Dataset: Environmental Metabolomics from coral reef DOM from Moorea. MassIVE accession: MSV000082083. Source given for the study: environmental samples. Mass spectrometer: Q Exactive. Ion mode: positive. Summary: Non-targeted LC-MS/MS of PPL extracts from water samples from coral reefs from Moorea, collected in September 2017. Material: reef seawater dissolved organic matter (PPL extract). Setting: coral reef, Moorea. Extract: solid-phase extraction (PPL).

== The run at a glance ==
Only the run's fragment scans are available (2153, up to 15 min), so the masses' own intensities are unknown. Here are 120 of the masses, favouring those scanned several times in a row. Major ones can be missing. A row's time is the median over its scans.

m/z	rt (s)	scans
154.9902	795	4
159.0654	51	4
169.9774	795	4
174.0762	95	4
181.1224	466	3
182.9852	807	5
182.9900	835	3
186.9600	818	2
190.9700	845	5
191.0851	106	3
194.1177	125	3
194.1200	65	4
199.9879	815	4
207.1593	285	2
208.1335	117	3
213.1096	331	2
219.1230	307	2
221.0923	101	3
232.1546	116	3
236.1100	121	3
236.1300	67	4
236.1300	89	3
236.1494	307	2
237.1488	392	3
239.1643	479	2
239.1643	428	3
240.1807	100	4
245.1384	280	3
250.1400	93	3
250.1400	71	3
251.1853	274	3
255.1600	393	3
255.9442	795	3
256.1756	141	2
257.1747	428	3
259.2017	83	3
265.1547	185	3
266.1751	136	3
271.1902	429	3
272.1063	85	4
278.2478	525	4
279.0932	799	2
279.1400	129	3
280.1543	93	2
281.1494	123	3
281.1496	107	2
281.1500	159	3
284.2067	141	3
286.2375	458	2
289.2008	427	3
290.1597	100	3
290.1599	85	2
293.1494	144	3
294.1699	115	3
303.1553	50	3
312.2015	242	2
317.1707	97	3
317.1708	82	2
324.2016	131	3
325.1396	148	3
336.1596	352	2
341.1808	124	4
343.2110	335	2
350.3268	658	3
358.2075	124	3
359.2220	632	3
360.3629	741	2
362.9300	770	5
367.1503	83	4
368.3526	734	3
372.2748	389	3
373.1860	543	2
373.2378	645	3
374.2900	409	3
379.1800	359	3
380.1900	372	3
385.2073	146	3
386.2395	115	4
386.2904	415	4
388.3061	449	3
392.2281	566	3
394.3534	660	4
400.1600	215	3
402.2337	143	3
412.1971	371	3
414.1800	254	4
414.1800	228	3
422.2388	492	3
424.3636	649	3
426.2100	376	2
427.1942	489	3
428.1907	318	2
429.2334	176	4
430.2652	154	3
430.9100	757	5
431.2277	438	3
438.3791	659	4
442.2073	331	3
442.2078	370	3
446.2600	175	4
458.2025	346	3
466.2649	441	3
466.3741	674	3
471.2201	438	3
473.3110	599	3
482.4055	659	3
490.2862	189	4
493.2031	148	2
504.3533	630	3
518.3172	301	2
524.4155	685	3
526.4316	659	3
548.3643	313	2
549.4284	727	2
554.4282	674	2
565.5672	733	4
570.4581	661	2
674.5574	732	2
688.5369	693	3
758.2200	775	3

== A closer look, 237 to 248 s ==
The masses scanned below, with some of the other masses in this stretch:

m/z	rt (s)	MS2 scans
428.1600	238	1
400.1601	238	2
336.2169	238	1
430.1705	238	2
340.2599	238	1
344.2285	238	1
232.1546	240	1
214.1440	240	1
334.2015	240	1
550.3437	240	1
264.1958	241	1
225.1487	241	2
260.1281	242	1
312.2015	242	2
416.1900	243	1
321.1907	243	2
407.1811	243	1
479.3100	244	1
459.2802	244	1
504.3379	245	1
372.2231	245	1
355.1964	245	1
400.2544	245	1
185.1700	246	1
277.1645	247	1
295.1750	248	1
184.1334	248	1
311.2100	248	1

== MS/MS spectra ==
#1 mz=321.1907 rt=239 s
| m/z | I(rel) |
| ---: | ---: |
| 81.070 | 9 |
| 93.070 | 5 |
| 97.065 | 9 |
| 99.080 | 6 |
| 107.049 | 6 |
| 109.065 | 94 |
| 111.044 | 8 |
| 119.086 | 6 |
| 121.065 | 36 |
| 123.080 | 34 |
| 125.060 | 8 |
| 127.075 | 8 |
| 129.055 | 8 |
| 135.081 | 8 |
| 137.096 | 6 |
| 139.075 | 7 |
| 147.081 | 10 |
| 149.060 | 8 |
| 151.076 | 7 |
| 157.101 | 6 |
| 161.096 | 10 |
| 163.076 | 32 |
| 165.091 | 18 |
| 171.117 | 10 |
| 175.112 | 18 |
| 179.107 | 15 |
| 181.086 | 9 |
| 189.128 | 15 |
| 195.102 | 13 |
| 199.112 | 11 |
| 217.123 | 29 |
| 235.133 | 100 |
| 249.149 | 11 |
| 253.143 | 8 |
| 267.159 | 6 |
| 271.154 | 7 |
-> Likely formula C15H28O7 ([M+H]+, ion C15H29O7+).
Assigned peaks:
  81.070 C6H9+
  93.070 C7H9+
  97.065 C6H9O+
  99.080 C6H11O+
  107.049 C7H7O+
  109.065 C7H9O+
  111.044 C6H7O2+
  119.086 C9H11+
  121.065 C8H9O+
  123.080 C8H11O+
  125.060 C7H9O2+
  127.075 C7H11O2+
  129.055 C6H9O3+
  135.081 C9H11O+
  137.096 C9H13O+
  139.075 C8H11O2+
  147.081 C10H11O+
  149.060 C9H9O2+
  151.076 C9H11O2+
  157.101 C12H13+
  161.096 C11H13O+
  163.076 C10H11O2+
  165.091 C10H13O2+
  171.117 C13H15+
  175.112 C12H15O+
  189.128 C13H17O+
  217.123 C14H17O2+
  235.133 C14H19O3+
  249.149 C15H21O3+
  253.143 C14H21O4+
  267.159 C15H23O4+ (3 H2O lost)
  271.154 C14H23O5+

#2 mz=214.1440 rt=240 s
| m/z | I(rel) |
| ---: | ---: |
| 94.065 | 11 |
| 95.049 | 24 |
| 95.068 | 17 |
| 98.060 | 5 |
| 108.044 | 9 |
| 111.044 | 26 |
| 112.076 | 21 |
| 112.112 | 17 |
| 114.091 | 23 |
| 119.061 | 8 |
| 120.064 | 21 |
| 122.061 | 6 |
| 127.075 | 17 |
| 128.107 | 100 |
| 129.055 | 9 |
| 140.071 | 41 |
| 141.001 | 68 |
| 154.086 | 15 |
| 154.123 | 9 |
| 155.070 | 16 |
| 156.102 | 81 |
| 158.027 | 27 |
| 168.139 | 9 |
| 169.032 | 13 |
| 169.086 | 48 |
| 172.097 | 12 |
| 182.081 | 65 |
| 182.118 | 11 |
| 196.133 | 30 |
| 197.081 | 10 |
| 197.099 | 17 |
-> The ion is C11H20NO3+.
Assigned peaks:
  94.065 C6H8N+
  95.049 C6H7O+
  98.060 C5H8NO+
  108.044 C6H6NO+
  111.044 C6H7O2+
  112.076 C6H10NO+
  112.112 C7H14N+
  114.091 C6H12NO+
  127.075 C7H11O2+ (C4H9NO lost)
  128.107 C7H14NO+ (C4H6O2 lost)
  129.055 C6H9O3+ (C5H11N lost)
  140.071 C7H10NO2+ (C4H10O lost)
  154.086 C8H12NO2+ (C3H8O lost)
  154.123 C9H16NO+ (C2H4O2 lost)
  155.070 C8H11O3+ (C3H9N lost)
  156.102 C8H14NO2+ (C3H6O lost)
  168.139 C10H18NO+ (CH2O2 lost)
  169.086 C9H13O3+ (C2H7N lost)
  172.097 C8H14NO3+ (C3H6 lost)
  182.118 C10H16NO2+ (CH4O lost)
  196.133 C11H18NO2+ (H2O lost)

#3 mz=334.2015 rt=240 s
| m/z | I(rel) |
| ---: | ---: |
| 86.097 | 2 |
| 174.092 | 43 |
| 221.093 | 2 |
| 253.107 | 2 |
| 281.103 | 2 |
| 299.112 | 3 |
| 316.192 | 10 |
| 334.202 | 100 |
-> Likely formula C19H27NO4 ([M+H]+, ion C19H28NO4+).
Assigned peaks:
  86.097 C5H12N+
  174.092 C11H12NO+
  334.202 C19H28NO4+ precursor

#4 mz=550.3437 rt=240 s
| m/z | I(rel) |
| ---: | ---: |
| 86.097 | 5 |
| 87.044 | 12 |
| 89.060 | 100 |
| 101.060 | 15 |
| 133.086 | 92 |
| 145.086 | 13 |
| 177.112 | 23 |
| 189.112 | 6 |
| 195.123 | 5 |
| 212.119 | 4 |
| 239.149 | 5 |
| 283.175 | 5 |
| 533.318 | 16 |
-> [M+NH4]+ of C23H48O13; a weak lead is OCCOCCOCCOCC(COCCOCCO)(COCCOCCO)COCCOCCO or something close to it.
Assigned peaks:
  87.044 C4H7O2+
  89.060 C4H9O2+
  101.060 C5H9O2+
  133.086 C6H13O3+
  145.086 C7H13O3+
  177.112 C8H17O4+
  189.112 C9H17O4+
  195.123 C8H19O5+
  239.149 C10H23O6+
  283.175 C12H27O7+
  533.318 C23H49O13+ (NH3 lost)

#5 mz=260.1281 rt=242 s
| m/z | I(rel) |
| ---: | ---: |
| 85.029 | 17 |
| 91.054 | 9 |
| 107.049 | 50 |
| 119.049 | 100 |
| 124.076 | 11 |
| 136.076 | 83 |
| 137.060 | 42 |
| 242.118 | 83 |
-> Likely formula C15H17NO3 ([M+H]+, ion C15H18NO3+).
Assigned peaks:
  85.029 C4H5O2+
  91.054 C7H7+
  107.049 C7H7O+
  119.049 C8H7O+
  124.076 C7H10NO+
  136.076 C8H10NO+
  137.060 C8H9O2+
  242.118 C15H16NO2+ (H2O lost)

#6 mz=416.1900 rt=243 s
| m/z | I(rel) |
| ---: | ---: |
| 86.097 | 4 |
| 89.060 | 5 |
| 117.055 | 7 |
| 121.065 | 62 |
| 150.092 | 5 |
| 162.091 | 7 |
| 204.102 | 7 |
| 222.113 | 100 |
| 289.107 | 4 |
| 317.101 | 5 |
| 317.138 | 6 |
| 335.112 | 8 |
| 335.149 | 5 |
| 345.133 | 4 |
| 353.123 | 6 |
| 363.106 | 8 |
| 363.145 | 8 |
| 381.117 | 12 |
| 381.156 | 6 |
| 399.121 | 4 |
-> By mass alone: 121.065 C8H9O+, 117.055 C5H9O3+.

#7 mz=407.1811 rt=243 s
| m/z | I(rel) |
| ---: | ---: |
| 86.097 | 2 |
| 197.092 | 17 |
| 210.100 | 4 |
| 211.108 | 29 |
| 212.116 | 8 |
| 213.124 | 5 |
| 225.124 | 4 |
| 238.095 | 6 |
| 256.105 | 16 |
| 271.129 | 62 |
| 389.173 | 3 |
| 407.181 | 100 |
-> Tentative composition C20H27N2O7+.
Assigned peaks:
  86.097 C5H12N+
  197.092 C9H13N2O3+
  211.108 C10H15N2O3+
  212.116 C10H16N2O3+•
  213.124 C10H17N2O3+
  225.124 C11H17N2O3+
  256.105 C11H16N2O5+•
  271.129 C12H19N2O5+
  407.181 C20H27N2O7+ precursor

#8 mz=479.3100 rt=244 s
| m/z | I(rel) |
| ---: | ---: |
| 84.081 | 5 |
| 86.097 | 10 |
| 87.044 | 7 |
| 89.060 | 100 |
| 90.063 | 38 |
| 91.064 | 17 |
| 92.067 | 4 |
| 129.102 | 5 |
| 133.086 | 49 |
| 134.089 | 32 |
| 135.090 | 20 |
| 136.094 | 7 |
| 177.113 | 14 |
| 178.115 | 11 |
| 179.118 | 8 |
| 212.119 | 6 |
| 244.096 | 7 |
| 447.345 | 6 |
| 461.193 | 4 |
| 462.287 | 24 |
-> By mass alone: 133.086 C6H13O3+, 129.102 C6H13N2O+, 89.060 C4H9O2+, 87.044 C4H7O2+, 86.097 C5H12N+.

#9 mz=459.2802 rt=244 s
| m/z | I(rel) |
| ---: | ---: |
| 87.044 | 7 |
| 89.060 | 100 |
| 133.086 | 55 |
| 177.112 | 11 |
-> Likely decaethylene glycol, OCCOCCOCCOCCOCCOCCOCCOCCOCCOCCO (C20H42O11, [M+H]+). Likely class: Organooxygen compounds.
Candidates for C20H42O11 [M+H]+, with the chance of each:
  decaethylene glycol, OCCOCCOCCOCCOCCOCCOCCOCCOCCOCCO: 73%
  not listed: 27%
Assigned peaks:
  87.044 C4H7O2+
  89.060 C4H9O2+
  133.086 C6H13O3+
  177.112 C8H17O4+

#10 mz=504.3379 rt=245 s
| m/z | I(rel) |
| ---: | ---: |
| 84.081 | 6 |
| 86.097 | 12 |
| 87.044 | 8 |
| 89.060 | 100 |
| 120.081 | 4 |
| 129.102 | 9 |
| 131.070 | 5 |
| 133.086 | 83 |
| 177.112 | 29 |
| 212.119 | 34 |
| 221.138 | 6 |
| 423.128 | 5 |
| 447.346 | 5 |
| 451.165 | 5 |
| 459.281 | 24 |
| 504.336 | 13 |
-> Tentative composition C22H50NO11+.
Candidates for C22H46O11 [M+NH4]+, with the chance of each:
  CCOCCOCCOCCOCCOCCOCCOCCOCCOCCOCCO: 24%
  not listed: 76%
Assigned peaks:
  87.044 C4H7O2+
  89.060 C4H9O2+
  131.070 C6H11O3+
  133.086 C6H13O3+
  177.112 C8H17O4+
  212.119 C15H16O+•
  221.138 C10H21O5+
  459.281 C20H43O11+ (C2H7N lost)
  504.336 C22H50NO11+ precursor

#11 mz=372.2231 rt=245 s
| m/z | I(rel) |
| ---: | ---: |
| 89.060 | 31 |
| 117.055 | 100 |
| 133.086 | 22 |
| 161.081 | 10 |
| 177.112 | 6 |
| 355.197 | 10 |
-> Likely COC(=O)COCCOCCOCCOCCOCCOCCO (C15H30O9, [M+NH4]+). Likely class: Carboxylic acids and derivatives.
Candidates for C15H30O9 [M+NH4]+, with the chance of each:
  COC(=O)COCCOCCOCCOCCOCCOCCO: 73%
  O=C(O)CCOCCOCCOCCOCCOCCOCCO: 5%
  not listed: 22%
Assigned peaks:
  89.060 C4H9O2+
  117.055 C5H9O3+
  133.086 C6H13O3+
  161.081 C7H13O4+
  177.112 C8H17O4+
  355.197 C15H31O9+ (NH3 lost)

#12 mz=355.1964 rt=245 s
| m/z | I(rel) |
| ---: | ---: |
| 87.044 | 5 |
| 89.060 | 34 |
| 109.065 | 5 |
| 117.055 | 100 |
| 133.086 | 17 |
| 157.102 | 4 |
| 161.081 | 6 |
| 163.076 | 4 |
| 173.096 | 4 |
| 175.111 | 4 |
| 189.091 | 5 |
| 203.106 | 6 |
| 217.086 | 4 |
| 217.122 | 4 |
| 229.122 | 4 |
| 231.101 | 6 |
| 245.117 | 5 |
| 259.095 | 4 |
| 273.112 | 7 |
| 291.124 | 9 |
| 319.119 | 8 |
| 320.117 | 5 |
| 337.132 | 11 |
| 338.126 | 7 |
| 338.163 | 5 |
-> Appears at about the same time as scan 11, and together they fit one molecule, C15H30O9, as [M+NH4]+ there and [M+H]+ here. [M+H]+ of C15H30O9; a weak lead is COC(=O)COCCOCCOCCOCCOCCOCCO or something close to it. Likely class: Carboxylic acids and derivatives.
Candidates for C15H30O9 [M+H]+, with the chance of each:
  COC(=O)COCCOCCOCCOCCOCCOCCO: 27%
  not listed: 73%
Assigned peaks:
  87.044 C4H7O2+
  89.060 C4H9O2+
  109.065 C7H9O+
  117.055 C5H9O3+
  133.086 C6H13O3+
  157.102 C12H13+
  161.081 C7H13O4+
  163.076 C10H11O2+
  173.096 C12H13O+
  175.111 C12H15O+
  189.091 C12H13O2+

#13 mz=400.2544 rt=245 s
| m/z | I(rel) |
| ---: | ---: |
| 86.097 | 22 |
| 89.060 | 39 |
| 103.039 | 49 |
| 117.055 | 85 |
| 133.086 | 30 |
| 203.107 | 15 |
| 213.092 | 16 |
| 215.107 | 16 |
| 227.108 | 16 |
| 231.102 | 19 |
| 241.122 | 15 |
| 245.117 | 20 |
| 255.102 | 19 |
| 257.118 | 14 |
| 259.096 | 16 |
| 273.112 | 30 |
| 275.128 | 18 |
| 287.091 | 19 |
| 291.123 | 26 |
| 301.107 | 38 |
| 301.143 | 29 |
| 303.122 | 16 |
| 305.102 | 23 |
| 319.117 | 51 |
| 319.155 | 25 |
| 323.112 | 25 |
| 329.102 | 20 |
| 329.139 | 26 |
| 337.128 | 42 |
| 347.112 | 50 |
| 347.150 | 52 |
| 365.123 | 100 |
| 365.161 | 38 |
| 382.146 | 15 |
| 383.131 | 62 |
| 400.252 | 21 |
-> The ion is C17H38NO9+. Some main peaks are unassigned, so the spectrum may be mixed.

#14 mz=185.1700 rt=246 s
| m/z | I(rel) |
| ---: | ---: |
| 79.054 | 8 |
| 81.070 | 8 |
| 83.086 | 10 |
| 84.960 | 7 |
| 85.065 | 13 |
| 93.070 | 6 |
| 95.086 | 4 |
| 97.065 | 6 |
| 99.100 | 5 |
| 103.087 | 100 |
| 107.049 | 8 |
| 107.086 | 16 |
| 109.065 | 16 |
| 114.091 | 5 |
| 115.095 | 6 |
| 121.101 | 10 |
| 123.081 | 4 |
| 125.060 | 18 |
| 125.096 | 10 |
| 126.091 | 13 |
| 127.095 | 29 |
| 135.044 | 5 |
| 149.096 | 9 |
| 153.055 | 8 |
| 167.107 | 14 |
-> Unassigned.

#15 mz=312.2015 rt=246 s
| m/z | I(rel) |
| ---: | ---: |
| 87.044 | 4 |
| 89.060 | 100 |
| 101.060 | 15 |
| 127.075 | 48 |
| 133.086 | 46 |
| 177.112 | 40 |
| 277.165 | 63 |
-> Likely formula C13H26O7 ([M+NH4]+, ion C13H30NO7+).
Assigned peaks:
  87.044 C4H7O2+
  89.060 C4H9O2+
  101.060 C5H9O2+
  127.075 C7H11O2+
  133.086 C6H13O3+
  177.112 C8H17O4+
  277.165 C13H25O6+ (H2O + NH3 lost)

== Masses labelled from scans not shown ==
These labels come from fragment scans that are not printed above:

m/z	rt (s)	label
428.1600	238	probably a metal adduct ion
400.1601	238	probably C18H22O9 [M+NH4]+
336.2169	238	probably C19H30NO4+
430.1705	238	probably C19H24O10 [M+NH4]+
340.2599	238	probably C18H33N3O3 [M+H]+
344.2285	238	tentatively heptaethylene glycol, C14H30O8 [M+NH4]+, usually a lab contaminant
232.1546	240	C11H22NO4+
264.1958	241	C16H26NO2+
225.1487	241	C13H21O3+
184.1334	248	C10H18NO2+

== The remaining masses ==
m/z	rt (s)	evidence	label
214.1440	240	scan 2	C11H20NO3+
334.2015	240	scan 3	probably C19H27NO4 [M+H]+
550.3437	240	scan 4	tentatively OCCOCCOCCOCC(COCCOCCO)(COCCOCCO)COCCOCCO or an isomer, C23H48O13 [M+NH4]+, usually a lab contaminant
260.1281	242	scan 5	probably C15H17NO3 [M+H]+
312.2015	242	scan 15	probably C13H26O7 [M+NH4]+, in a PEG-type series, so probably a contaminant
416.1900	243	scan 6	unknown
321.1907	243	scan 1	probably C15H28O7 [M+H]+
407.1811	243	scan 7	tentatively C20H27N2O7+
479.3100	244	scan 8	unknown
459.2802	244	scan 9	likely decaethylene glycol, C20H42O11 [M+H]+, usually a lab contaminant
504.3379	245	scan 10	tentatively C22H50NO11+, in a PEG-type series, so probably a contaminant
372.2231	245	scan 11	likely COC(=O)COCCOCCOCCOCCOCCOCCO, C15H30O9 [M+NH4]+, usually a lab contaminant
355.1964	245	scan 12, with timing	probably [M+H]+ of the molecule that gives 372.2231 (likely COC(=O)COCCOCCOCCOCCOCCOCCO), usually a lab contaminant
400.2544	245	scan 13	probably C17H38NO9+ (the spectrum may be mixed), in a PEG-type series, so probably a contaminant
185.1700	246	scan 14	unknown
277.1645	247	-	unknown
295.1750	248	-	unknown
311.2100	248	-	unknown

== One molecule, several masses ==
- At 245 s, 2 masses probably come from one molecule, likely COC(=O)COCCOCCOCCOCCOCCOCCO (C15H30O9), usually a lab contaminant: 372.2231 [M+NH4]+ and 355.1964 [M+H]+.